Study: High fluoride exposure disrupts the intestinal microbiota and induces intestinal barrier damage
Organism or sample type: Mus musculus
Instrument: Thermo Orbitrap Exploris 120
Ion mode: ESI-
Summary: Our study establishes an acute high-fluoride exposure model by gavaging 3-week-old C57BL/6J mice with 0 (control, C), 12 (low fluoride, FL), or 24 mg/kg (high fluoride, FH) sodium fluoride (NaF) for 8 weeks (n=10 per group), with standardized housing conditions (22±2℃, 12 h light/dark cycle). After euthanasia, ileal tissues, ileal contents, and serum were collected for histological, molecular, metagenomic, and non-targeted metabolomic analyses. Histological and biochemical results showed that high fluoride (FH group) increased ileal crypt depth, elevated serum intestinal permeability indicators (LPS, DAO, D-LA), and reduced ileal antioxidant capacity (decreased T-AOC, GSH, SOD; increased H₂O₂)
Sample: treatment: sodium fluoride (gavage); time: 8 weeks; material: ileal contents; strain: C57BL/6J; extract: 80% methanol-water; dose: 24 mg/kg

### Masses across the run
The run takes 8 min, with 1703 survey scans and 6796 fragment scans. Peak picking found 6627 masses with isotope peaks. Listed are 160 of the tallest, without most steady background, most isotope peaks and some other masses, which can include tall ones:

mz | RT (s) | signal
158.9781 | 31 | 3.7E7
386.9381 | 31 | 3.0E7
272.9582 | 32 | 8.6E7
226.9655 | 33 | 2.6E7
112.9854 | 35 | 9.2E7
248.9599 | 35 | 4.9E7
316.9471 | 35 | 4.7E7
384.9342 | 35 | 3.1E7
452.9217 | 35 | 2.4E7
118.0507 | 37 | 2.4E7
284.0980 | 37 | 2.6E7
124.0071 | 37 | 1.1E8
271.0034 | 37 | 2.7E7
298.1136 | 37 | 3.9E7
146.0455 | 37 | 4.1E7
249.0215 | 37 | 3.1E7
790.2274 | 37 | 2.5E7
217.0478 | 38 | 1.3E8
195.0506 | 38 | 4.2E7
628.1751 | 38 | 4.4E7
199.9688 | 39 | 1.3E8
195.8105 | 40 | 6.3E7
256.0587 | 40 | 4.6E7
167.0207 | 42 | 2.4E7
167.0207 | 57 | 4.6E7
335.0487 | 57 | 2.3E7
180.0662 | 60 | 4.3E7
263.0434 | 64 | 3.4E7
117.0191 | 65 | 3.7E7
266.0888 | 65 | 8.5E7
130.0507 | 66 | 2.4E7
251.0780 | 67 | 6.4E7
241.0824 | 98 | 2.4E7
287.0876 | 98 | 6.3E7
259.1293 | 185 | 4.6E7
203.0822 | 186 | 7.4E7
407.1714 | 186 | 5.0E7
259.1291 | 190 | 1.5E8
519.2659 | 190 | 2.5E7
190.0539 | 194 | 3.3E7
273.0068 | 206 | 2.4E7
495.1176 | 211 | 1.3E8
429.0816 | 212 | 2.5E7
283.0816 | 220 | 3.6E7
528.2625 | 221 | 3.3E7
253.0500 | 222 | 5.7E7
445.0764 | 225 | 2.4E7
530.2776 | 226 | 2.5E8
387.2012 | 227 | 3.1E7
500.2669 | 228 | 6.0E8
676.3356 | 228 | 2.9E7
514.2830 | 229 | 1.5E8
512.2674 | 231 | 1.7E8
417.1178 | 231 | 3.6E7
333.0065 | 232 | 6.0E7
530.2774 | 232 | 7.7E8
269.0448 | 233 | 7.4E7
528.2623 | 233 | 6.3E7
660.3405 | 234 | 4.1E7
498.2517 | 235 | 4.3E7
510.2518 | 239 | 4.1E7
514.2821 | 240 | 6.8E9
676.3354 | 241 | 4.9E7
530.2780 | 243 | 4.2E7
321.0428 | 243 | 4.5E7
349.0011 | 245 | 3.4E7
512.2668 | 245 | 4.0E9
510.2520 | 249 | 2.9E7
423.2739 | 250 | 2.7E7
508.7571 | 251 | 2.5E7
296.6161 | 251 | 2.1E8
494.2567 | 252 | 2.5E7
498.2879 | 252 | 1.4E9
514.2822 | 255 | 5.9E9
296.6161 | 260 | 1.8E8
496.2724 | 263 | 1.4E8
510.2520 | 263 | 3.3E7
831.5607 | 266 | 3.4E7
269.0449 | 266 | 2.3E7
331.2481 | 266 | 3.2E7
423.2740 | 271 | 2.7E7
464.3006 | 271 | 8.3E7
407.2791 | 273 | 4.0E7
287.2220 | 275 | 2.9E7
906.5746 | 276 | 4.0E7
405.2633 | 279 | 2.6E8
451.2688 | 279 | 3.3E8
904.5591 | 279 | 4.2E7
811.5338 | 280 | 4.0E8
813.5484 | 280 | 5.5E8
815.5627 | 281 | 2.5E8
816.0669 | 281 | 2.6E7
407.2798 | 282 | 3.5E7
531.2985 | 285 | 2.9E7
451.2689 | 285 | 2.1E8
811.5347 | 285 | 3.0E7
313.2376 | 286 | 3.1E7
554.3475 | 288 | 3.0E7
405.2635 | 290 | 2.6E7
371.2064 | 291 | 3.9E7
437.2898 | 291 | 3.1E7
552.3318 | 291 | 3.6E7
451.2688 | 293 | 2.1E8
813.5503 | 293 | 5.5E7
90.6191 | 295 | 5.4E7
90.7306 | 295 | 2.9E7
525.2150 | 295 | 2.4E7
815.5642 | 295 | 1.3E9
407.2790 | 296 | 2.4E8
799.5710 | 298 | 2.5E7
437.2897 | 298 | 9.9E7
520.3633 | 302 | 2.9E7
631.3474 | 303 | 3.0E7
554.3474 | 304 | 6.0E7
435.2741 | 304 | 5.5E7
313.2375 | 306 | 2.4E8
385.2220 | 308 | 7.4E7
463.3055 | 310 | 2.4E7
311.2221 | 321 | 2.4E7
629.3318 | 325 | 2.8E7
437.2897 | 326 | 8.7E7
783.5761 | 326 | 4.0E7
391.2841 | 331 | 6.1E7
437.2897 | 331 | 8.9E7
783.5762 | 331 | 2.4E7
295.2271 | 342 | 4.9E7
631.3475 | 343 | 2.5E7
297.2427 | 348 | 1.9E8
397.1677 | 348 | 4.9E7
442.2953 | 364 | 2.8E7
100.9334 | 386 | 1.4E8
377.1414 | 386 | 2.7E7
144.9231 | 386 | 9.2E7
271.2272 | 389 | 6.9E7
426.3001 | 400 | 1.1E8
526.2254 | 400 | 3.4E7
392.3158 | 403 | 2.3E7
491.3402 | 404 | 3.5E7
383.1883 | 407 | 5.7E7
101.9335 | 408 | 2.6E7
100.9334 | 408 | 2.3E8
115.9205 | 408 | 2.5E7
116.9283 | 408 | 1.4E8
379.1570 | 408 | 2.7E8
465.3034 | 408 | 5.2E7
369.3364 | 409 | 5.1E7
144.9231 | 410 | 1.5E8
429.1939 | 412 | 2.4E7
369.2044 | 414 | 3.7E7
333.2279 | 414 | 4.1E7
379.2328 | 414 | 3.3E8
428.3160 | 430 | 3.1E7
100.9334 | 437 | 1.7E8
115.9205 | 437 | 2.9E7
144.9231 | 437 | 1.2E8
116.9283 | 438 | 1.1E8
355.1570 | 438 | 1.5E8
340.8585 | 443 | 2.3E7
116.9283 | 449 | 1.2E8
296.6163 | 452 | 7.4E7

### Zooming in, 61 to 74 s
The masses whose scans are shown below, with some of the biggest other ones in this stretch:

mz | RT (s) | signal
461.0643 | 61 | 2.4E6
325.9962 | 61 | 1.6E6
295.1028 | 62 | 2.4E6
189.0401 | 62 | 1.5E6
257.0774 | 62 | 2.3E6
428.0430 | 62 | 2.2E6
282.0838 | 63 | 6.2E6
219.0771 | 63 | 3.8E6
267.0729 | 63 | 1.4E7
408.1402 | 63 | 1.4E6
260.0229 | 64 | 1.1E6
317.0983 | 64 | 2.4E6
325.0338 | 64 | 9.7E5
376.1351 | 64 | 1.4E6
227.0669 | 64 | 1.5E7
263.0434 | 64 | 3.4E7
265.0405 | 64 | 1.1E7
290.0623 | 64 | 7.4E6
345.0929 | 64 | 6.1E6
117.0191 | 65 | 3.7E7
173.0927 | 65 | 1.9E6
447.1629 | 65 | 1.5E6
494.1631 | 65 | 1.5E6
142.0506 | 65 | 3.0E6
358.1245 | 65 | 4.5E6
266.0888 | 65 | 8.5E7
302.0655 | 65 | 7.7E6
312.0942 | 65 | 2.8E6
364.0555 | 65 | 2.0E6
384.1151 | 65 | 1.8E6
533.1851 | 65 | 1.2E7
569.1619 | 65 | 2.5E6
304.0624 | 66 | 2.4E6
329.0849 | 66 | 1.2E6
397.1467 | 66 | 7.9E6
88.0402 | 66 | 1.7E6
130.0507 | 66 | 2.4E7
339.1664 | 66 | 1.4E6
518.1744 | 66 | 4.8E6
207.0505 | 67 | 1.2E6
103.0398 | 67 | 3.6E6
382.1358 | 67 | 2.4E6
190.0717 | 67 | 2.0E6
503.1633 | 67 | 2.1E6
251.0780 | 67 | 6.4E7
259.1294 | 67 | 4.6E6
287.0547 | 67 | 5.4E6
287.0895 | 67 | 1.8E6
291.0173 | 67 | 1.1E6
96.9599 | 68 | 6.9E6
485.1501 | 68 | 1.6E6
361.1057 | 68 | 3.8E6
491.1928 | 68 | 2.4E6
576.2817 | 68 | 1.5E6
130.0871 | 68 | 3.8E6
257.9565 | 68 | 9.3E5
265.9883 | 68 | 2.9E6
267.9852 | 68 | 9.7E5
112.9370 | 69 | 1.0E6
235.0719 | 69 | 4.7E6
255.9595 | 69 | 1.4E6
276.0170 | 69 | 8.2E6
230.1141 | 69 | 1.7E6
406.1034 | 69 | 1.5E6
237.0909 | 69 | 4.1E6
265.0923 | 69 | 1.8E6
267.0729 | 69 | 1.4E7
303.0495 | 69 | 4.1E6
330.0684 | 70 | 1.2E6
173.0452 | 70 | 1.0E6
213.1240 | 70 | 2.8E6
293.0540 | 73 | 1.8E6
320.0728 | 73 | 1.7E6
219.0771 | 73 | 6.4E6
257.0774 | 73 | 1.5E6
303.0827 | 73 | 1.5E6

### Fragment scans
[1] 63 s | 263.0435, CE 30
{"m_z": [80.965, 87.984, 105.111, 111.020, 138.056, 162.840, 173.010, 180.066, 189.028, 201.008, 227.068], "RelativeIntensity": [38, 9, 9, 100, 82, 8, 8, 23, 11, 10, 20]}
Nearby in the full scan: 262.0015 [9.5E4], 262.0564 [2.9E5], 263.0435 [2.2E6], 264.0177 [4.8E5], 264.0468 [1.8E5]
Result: Fragments: 138.056 C7H8NO2-, 111.020 C4H3N2O2-. The ion is C9H12ClN2O5-. Confidence 0.99.

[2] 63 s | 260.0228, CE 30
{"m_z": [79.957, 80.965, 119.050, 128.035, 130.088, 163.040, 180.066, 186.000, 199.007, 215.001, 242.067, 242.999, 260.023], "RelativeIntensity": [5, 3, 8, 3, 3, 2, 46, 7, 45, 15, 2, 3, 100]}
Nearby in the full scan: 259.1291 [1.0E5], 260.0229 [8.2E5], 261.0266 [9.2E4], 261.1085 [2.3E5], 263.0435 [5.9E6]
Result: Mass differences fit CH3NO to 215.001, SO3 to 180.066. [M-H]- of C9H11NO6S, probably tyrosine O-sulfate, NC(Cc1ccc(OS(=O)(=O)O)cc1)C(=O)O. Confidence 0.77.
Ranked candidates for C9H11NO6S [M-H]-:
tyrosine O-sulfate, NC(Cc1ccc(OS(=O)(=O)O)cc1)C(=O)O: 0.77
something else: 0.23

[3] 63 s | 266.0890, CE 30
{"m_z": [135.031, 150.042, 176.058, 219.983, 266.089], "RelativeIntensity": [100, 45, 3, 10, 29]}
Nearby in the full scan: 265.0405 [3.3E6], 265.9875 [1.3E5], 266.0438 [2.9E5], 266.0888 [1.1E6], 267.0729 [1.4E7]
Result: Fragments: 150.042 C5H4N5O-, 135.031 C5H3N4O-. The ion is C10H12N5O4-. Confidence 1.00.

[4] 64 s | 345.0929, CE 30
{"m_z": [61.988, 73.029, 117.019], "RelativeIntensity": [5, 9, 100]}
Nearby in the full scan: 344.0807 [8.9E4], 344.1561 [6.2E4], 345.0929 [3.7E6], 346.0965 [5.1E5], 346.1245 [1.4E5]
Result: Formula: undetermined. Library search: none.

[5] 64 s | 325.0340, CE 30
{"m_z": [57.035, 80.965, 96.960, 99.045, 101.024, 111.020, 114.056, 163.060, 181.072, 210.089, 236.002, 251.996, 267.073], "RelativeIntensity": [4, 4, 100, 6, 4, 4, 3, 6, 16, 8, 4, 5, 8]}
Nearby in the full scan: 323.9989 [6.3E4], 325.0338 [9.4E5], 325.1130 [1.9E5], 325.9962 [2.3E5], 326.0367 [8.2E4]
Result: Peaks explained: 181.072 C6H13O6-, 163.060 C6H11O5-, 99.045 C5H7O2-, 96.960 HO4S-. Tentative composition C9H13N2O9S-. Confidence 0.60.
Ranked candidates for C9H14N2O9S [M-H]-:
O=C1CCN(C2OC(COS(=O)(=O)O)C(O)C2O)C(=O)N1 (in silico): 0.12
something else: 0.88

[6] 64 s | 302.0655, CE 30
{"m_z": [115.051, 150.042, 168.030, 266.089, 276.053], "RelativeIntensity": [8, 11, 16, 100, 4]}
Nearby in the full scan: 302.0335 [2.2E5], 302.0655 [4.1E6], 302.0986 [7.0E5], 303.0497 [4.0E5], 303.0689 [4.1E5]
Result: Comes out with scan 3, and the two masses fit one molecule, C10H13N5O4, as [M-H]- there and [M+Cl]- here. Mass differences fit HCl to 266.089. Fragment formulas: 266.089 C10H12N5O4-, 150.042 C5H4N5O-. [M+Cl]- of C10H13N5O4; best candidate, uncertain: 2'-Deoxyguanosine, N=c1nc(O)c2ncn(C3CC(O)C(CO)O3)c2[nH]1. Confidence 0.65. Likely class: Purine nucleosides.
Ranked candidates for C10H13N5O4 [M+Cl]-:
2'-Deoxyguanosine, N=c1nc(O)c2ncn(C3CC(O)C(CO)O3)c2[nH]1: 0.65
Nc1nc(=O)[nH]c2c1ncn2C1CC(O)C(CO)O1: 0.04
Nc1nc2nn(C3CC(O)C(CO)O3)cc2c(=O)[nH]1: 0.03
something else: 0.28

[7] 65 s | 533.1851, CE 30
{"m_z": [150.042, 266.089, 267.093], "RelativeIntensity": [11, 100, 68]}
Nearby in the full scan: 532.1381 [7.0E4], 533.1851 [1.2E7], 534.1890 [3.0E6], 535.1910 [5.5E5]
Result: Comes out with scan 6, and the two masses fit one molecule, C10H13N5O4, as [M+Cl]- there and [2M-H]- here. That would make the ion C20H25N10O8-.

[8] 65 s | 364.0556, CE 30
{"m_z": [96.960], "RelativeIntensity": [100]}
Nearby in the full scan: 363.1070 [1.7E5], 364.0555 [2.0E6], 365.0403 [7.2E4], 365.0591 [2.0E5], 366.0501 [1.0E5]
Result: Likely inorganic or metal-containing ion. A better scan would help confirm this. Confidence 0.78.

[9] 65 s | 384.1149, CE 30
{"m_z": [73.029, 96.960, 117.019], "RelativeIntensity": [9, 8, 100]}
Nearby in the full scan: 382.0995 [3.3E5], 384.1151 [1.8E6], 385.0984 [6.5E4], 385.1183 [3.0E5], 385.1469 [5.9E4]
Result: Formula candidates: C14H26NO7S2-, score 0.17. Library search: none.

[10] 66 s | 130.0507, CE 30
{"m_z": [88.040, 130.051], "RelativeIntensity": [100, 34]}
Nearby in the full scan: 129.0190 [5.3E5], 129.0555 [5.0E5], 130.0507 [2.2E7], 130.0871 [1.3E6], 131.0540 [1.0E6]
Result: Mass differences fit C2H2O to 88.040. C5H8NO3-; most likely C5H9NO3 as [M-H]-. No structure assigned. Confidence 0.81. Likely class: Carboxylic acids and derivatives. A better scan would help confirm this.
Ranked candidates for C5H9NO3 [M-H]-:
N-acetylalanine, CC(=O)NC(C)C(=O)O: 0.37
2-(1-hydroxyethenylamino)propanoic acid, C=C(O)NC(C)C(=O)O: 0.10
N-Acetyl-beta-alanine, CC(=O)NCCC(=O)O: 0.09
something else: 0.44

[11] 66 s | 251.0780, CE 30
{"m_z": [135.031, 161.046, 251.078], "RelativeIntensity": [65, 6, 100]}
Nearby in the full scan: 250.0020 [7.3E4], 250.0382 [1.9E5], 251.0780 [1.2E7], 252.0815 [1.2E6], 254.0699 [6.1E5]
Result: [M-H]- of C10H12N4O4, probably Deoxyinosine, O=c1[nH]cnc2c1ncn2C1CC(O)C(CO)O1. Confidence 0.75. Likely class: Purine nucleosides.
Ranked candidates for C10H12N4O4 [M-H]-:
Deoxyinosine, O=c1[nH]cnc2c1ncn2C1CC(O)C(CO)O1: 0.75
something else: 0.25

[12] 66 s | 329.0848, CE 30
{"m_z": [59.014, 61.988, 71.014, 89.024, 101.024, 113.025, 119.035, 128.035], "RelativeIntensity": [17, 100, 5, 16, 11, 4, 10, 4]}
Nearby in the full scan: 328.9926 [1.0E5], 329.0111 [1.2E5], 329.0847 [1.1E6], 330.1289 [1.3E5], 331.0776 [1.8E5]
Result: Comes out with scan 6, and the two masses fit one molecule, C10H13N5O4, as [M+Cl]- there and [M+NO3]- here. From this scan alone: Formula: undetermined. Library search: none.

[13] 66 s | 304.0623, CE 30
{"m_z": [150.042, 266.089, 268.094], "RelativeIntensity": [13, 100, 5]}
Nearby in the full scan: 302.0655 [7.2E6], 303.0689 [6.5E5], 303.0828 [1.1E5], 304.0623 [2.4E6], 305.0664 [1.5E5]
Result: [M+Cl]- of C10H13N5O4; best candidate, uncertain: 2'-Deoxyguanosine, N=c1nc(O)c2ncn(C3CC(O)C(CO)O3)c2[nH]1. The selected precursor is its M+2 isotope peak. Confidence 0.58.

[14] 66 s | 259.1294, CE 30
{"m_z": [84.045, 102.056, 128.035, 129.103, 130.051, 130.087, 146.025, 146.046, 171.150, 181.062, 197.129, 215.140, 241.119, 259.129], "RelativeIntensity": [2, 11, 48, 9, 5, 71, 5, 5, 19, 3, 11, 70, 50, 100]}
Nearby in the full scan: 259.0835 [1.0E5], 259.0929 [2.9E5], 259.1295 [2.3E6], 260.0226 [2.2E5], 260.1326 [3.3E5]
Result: Mass differences fit H2O to 241.119, CO2 to 215.140, C5H7NO3 to 130.087. Peaks explained: 241.119 C11H17N2O4-, 215.140 C10H19N2O3-, 130.087 C6H12NO2-, 128.035 C5H6NO3-. Tentatively Leu-Glu, CC(C)CC(N)C(=O)NC(CCC(=O)O)C(=O)O or a related isomer (C11H20N2O5, [M-H]-). Confidence 0.69. Likely class: Carboxylic acids and derivatives.
Ranked candidates for C11H20N2O5 [M-H]-:
Leu-Glu, CC(C)CC(N)C(=O)NC(CCC(=O)O)C(=O)O: 0.10
Isoleucylglutamate, CCC(C)C(N)C(=O)NC(CCC(=O)O)C(=O)O: 0.07
something else: 0.83

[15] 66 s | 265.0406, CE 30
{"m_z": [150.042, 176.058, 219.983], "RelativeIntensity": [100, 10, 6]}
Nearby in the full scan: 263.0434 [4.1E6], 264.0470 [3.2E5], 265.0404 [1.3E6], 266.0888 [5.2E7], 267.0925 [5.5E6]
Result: The ion is C9H12ClN2O5-. The selected precursor is its M+2 isotope peak.

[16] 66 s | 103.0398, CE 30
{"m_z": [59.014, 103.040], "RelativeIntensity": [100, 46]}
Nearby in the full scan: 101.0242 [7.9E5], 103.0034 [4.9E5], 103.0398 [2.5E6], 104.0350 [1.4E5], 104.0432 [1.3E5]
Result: [M-H]- of C4H8O3, probably 3-hydroxybutyric acid, CC(O)CC(=O)O. Confidence 0.77.
Ranked candidates for C4H8O3 [M-H]-:
3-hydroxybutyric acid, CC(O)CC(=O)O: 0.77
1,3-Dihydroxybutan-2-one, CC(O)C(=O)CO: 0.07
something else: 0.16

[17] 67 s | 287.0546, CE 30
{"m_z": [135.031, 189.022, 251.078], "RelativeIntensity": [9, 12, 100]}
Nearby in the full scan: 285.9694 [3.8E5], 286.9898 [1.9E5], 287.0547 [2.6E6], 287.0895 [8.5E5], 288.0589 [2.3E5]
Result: Elutes with scan 11, and together they fit one molecule, C10H12N4O4, as [M-H]- there and [M+Cl]- here. Mass differences fit HCl to 251.078. Fragments: 251.078 C10H11N4O4-, 135.031 C5H3N4O-. [M+Cl]- of C10H12N4O4, probably Deoxyinosine, O=c1[nH]cnc2c1ncn2C1CC(O)C(CO)O1. Confidence 0.87. Likely class: Purine nucleosides.
Ranked candidates for C10H12N4O4 [M+Cl]-:
Deoxyinosine, O=c1[nH]cnc2c1ncn2C1CC(O)C(CO)O1: 0.87
1-[4-hydroxy-5-(hydroxymethyl)oxolan-2-yl]-7H-purin-6-one, O=c1c2[nH]cnc2ncn1C1CC(O)C(CO)O1: 0.04
something else: 0.09

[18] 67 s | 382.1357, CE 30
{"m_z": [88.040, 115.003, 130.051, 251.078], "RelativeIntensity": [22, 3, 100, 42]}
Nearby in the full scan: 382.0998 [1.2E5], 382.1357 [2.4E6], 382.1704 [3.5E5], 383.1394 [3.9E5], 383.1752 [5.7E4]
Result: Formula: undetermined. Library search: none.

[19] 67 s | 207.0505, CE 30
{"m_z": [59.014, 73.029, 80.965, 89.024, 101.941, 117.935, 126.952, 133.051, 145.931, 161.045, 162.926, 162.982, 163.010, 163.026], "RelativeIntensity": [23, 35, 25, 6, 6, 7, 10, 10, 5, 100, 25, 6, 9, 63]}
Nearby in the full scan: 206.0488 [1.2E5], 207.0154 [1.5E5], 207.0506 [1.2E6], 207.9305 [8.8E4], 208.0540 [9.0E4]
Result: Fragment formulas: 161.045 C6H9O5-, 133.051 C5H9O4-, 73.029 C3H5O2-, 59.014 C2H3O2-. The ion is C7H11O7-. Confidence 0.99.

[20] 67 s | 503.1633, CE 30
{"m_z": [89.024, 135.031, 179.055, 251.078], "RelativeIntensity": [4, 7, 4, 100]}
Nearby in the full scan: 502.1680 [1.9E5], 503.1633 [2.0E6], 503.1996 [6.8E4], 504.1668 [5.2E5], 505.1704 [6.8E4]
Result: Appears at about the same time as scan 11, and the two masses fit one molecule, C10H12N4O4, as [M-H]- there and [2M-H]- here. That would make the ion C20H23N8O8-.

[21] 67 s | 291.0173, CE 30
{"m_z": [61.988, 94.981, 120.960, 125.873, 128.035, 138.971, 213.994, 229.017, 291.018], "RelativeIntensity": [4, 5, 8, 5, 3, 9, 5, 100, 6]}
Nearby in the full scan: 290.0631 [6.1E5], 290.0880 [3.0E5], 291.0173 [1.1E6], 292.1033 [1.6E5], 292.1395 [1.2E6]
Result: Assigned product ions: 229.017 C9H9O5S-, 138.971 C2H3O5S-, 120.960 C2HO4S-, 94.981 CH3O3S-. C10H11O8S-; most likely C10H12O8S as [M-H]-. No structure assigned. Confidence 0.92.
Ranked candidates for C10H12O8S [M-H]-:
COc1cc(C(O)C(C(=O)O)S(=O)(=O)O)ccc1O (in silico): 0.20
something else: 0.80

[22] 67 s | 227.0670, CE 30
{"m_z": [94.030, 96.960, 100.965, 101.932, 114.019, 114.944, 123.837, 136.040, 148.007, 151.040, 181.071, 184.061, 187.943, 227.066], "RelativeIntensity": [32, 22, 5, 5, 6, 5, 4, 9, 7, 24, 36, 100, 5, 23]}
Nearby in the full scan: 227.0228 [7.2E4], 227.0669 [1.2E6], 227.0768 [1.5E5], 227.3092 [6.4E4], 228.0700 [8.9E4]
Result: Appears at about the same time as scan 1, and the two masses fit one molecule, C9H12N2O5, as [M+Cl]- there and [M-H]- here. So this ion is probably C9H11N2O5-.
Ranked candidates for C9H12N2O5 [M-H]-:
deoxyuridine, O=c1ccn(C2CC(O)C(CO)O2)c(=O)[nH]1: 0.34
something else: 0.66

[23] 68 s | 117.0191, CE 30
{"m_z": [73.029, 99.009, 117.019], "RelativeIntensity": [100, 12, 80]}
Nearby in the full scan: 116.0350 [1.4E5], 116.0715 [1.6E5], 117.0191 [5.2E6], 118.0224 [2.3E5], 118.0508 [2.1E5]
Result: Assigned product ions: 99.009 C4H3O3-, 73.029 C3H5O2-. The ion is C4H5O4-. Confidence 1.00.

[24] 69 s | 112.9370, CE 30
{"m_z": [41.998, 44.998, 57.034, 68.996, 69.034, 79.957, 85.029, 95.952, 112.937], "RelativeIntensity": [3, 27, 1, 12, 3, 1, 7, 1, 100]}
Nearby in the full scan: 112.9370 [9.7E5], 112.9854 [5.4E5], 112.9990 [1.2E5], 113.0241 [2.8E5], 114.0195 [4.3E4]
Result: Formula: undetermined. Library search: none. The spectrum may be mixed.

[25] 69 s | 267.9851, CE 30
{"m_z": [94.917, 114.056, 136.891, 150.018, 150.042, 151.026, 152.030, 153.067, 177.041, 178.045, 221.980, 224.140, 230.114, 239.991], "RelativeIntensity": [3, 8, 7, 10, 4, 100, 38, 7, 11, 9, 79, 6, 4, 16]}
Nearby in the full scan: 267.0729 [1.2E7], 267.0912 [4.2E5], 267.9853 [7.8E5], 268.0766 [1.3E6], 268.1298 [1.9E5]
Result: Mass differences fit CH2O2 to 221.980. Formula: undetermined. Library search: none. The spectrum may be mixed.

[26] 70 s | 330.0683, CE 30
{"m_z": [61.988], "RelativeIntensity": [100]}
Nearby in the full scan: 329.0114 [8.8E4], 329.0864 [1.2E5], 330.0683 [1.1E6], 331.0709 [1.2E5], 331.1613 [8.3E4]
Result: Formula candidates: C16H10F2N3O3-, score 0.09. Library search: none.

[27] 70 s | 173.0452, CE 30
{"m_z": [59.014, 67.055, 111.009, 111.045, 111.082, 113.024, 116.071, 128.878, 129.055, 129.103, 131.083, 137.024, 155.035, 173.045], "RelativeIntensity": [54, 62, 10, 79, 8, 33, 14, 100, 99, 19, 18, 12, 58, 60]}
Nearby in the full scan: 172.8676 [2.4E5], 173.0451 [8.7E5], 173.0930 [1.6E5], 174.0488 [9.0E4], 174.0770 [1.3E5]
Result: Mass differences fit H2O to 155.035, 2 H2O to 137.024, CO2 to 129.055, C2H4O2 to 113.024. Assigned product ions: 155.035 C7H7O4-, 129.055 C6H9O3-, 113.024 C5H5O3-, 111.045 C6H7O2-, 67.055 C5H7-, 59.014 C2H3O2-. The ion is C7H9O5-. Confidence 1.00.

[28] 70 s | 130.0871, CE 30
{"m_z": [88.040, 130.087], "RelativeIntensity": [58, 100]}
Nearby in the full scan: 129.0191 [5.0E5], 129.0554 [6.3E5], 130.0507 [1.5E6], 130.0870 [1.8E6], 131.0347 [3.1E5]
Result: Appears at about the same time as scan 14, which has this ion among its fragments, so it may be a piece formed before the scan. From this scan alone: The ion is C6H12NO2-. Confidence 1.00. Likely class: Carboxylic acids and derivatives.

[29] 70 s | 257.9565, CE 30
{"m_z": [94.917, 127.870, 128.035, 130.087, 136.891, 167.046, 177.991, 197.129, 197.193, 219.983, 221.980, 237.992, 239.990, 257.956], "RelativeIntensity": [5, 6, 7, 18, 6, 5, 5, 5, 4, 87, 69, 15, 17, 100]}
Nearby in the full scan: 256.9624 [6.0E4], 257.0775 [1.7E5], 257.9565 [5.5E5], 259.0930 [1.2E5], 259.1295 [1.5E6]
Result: Mass differences fit HCl to 221.980. Formula: undetermined. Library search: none.

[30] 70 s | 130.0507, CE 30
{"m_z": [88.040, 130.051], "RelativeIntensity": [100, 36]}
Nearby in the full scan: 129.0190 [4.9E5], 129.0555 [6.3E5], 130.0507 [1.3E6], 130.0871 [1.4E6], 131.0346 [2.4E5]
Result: C5H8NO3-; most likely C5H9NO3 as [M-H]-. No structure assigned. Confidence 0.97. Likely class: Carboxylic acids and derivatives.
Ranked candidates for C5H9NO3 [M-H]-:
N-acetylalanine, CC(=O)NC(C)C(=O)O: 0.50
N-Acetyl-beta-alanine, CC(=O)NCCC(=O)O: 0.17
something else: 0.33

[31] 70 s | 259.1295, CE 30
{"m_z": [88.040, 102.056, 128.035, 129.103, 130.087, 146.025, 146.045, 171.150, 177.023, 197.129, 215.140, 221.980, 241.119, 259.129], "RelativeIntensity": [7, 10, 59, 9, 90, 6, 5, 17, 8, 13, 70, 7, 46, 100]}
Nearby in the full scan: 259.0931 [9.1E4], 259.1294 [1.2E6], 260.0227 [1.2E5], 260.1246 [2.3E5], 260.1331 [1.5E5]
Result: Fragment formulas: 215.140 C10H19N2O3-, 130.087 C6H12NO2-, 128.035 C5H6NO3-. The ion is C11H19N2O5-. Confidence 1.00. Likely class: Carboxylic acids and derivatives.

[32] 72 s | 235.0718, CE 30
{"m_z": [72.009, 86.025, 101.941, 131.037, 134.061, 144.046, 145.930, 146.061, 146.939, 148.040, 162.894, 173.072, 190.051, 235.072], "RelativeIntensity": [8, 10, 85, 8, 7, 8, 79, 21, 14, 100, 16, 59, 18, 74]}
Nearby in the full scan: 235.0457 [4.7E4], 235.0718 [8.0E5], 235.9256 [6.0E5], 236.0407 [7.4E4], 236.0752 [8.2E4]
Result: Assigned product ions: 190.051 C10H8NO3-, 173.072 C10H9N2O-, 148.040 C8H6NO2-, 146.061 C9H8NO-, 86.025 C3H4NO2-, 72.009 C2H2NO2-. Formylkynurenine, NC(CC(=O)c1ccccc1NC=O)C(=O)O or a close isomer (C11H12N2O4, [M-H]-). Confidence 0.94.
Ranked candidates for C11H12N2O4 [M-H]-:
Formylkynurenine, NC(CC(=O)c1ccccc1NC=O)C(=O)O: 0.12
something else: 0.88

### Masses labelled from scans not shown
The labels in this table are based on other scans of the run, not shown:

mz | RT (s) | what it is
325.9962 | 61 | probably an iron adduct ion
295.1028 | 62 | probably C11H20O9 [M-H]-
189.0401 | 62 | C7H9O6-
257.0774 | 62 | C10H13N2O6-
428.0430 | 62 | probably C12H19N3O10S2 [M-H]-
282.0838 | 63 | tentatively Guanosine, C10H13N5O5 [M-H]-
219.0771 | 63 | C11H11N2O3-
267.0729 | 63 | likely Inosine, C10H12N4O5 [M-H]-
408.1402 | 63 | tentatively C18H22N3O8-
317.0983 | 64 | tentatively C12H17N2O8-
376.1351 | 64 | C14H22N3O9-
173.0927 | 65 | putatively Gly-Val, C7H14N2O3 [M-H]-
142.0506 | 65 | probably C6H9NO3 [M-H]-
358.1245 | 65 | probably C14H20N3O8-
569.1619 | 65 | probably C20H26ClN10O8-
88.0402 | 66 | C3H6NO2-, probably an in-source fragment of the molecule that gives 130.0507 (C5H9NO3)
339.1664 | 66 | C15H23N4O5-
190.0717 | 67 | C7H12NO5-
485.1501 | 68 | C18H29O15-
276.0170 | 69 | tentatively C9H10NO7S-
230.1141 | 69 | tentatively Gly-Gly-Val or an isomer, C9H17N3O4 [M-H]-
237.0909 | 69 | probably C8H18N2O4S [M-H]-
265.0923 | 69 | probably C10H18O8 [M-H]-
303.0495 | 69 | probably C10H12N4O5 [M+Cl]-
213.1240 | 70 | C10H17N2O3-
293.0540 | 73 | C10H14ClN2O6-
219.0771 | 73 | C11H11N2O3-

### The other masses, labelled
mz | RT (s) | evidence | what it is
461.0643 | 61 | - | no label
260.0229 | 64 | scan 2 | likely tyrosine O-sulfate, C9H11NO6S [M-H]-
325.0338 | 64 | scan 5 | tentatively C9H13N2O9S-
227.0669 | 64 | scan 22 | probably C9H12N2O5 [M-H]-
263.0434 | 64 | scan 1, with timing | probably [M+Cl]- of the molecule that gives 227.0669 (C9H12N2O5)
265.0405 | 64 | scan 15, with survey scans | probably an isotope peak of 263.0434
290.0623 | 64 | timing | probably [M+NO3]- of the molecule that gives 227.0669 (C9H12N2O5)
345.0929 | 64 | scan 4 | no label
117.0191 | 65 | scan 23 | C4H5O4-
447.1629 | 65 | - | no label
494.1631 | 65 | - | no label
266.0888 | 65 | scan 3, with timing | probably [M-H]- of the molecule that gives 302.0655 (tentatively 2'-Deoxyguanosine)
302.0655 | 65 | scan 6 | tentatively 2'-Deoxyguanosine, C10H13N5O4 [M+Cl]-
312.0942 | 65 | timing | probably [M+HCOO]- of the molecule that gives 302.0655 (tentatively 2'-Deoxyguanosine)
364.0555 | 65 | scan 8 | probably an inorganic or metal-containing ion
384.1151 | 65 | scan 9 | no label
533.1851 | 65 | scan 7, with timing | probably [2M-H]- of the molecule that gives 302.0655 (tentatively 2'-Deoxyguanosine)
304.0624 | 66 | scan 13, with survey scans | probably an isotope peak of 302.0655
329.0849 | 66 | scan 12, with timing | probably [M+NO3]- of the molecule that gives 302.0655 (tentatively 2'-Deoxyguanosine)
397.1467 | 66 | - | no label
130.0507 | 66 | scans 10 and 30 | probably C5H9NO3 [M-H]-
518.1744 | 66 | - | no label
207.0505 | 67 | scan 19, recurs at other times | C7H11O7- (perhaps background, or a peak's tail)
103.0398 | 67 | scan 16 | likely 3-hydroxybutyric acid, C4H8O3 [M-H]-
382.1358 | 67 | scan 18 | no label
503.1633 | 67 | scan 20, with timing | probably [2M-H]- of the molecule that gives 251.0780 (likely Deoxyinosine)
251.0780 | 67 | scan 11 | likely Deoxyinosine, C10H12N4O4 [M-H]-
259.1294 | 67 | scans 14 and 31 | tentatively Leu-Glu or an isomer, C11H20N2O5 [M-H]-
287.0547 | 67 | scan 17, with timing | probably [M+Cl]- of the molecule that gives 251.0780 (likely Deoxyinosine)
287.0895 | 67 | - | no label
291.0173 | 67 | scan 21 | probably C10H12O8S [M-H]-
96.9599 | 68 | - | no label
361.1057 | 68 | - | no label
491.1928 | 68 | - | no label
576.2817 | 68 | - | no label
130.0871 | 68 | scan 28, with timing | C6H12NO2-, probably an in-source fragment of the molecule that gives 259.1294 (tentatively Leu-Glu or an isomer)
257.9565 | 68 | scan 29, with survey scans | probably an isotope peak of 255.9595
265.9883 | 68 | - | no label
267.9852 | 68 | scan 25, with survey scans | probably an isotope peak of 265.9883
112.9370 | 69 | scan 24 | no label
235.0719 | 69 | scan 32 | Formylkynurenine or an isomer, C11H12N2O4 [M-H]-
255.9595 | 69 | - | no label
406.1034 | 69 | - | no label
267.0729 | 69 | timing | probably [M-H]- of the molecule that gives 303.0495 (C10H12N4O5)
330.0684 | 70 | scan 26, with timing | probably [M+NO3]- of the molecule that gives 303.0495 (C10H12N4O5)
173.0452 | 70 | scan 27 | C7H9O5-
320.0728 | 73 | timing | probably [M+NO3]- of the molecule that gives 293.0540 (C10H14N2O6)
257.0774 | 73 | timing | probably [M-H]- of the molecule that gives 293.0540 (C10H14N2O6)
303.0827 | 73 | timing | probably [M+HCOO]- of the molecule that gives 293.0540 (C10H14N2O6)

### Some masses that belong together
- At 64 s, 3 masses probably come from one molecule, C9H12N2O5: 227.0669 [M-H]-, 263.0434 [M+Cl]- and 290.0623 [M+NO3]-.
- At 65 s, 5 masses probably come from one molecule, tentatively 2'-Deoxyguanosine (C10H13N5O4): 302.0655 [M+Cl]-, 266.0888 [M-H]-, 312.0942 [M+HCOO]-, 329.0849 [M+NO3]- and 533.1851 [2M-H]-.
- At 66 s, 2 masses probably come from one molecule, C5H9NO3: 130.0507 [M-H]- and 88.0402 fragment.
- At 67 s, 3 masses probably come from one molecule, likely Deoxyinosine (C10H12N4O4): 251.0780 [M-H]-, 287.0547 [M+Cl]- and 503.1633 [2M-H]-.
- At 67 s, 2 masses probably come from one molecule, tentatively Leu-Glu or an isomer (C11H20N2O5): 259.1294 [M-H]- and 130.0871 fragment.
- At 69 s, 3 masses probably come from one molecule, C10H12N4O5: 303.0495 [M+Cl]-, 267.0729 [M-H]- and 330.0684 [M+NO3]-.
- At 73 s, 4 masses probably come from one molecule, C10H14N2O6: 293.0540 [M+Cl]-, 257.0774 [M-H]-, 303.0827 [M+HCOO]- and 320.0728 [M+NO3]-.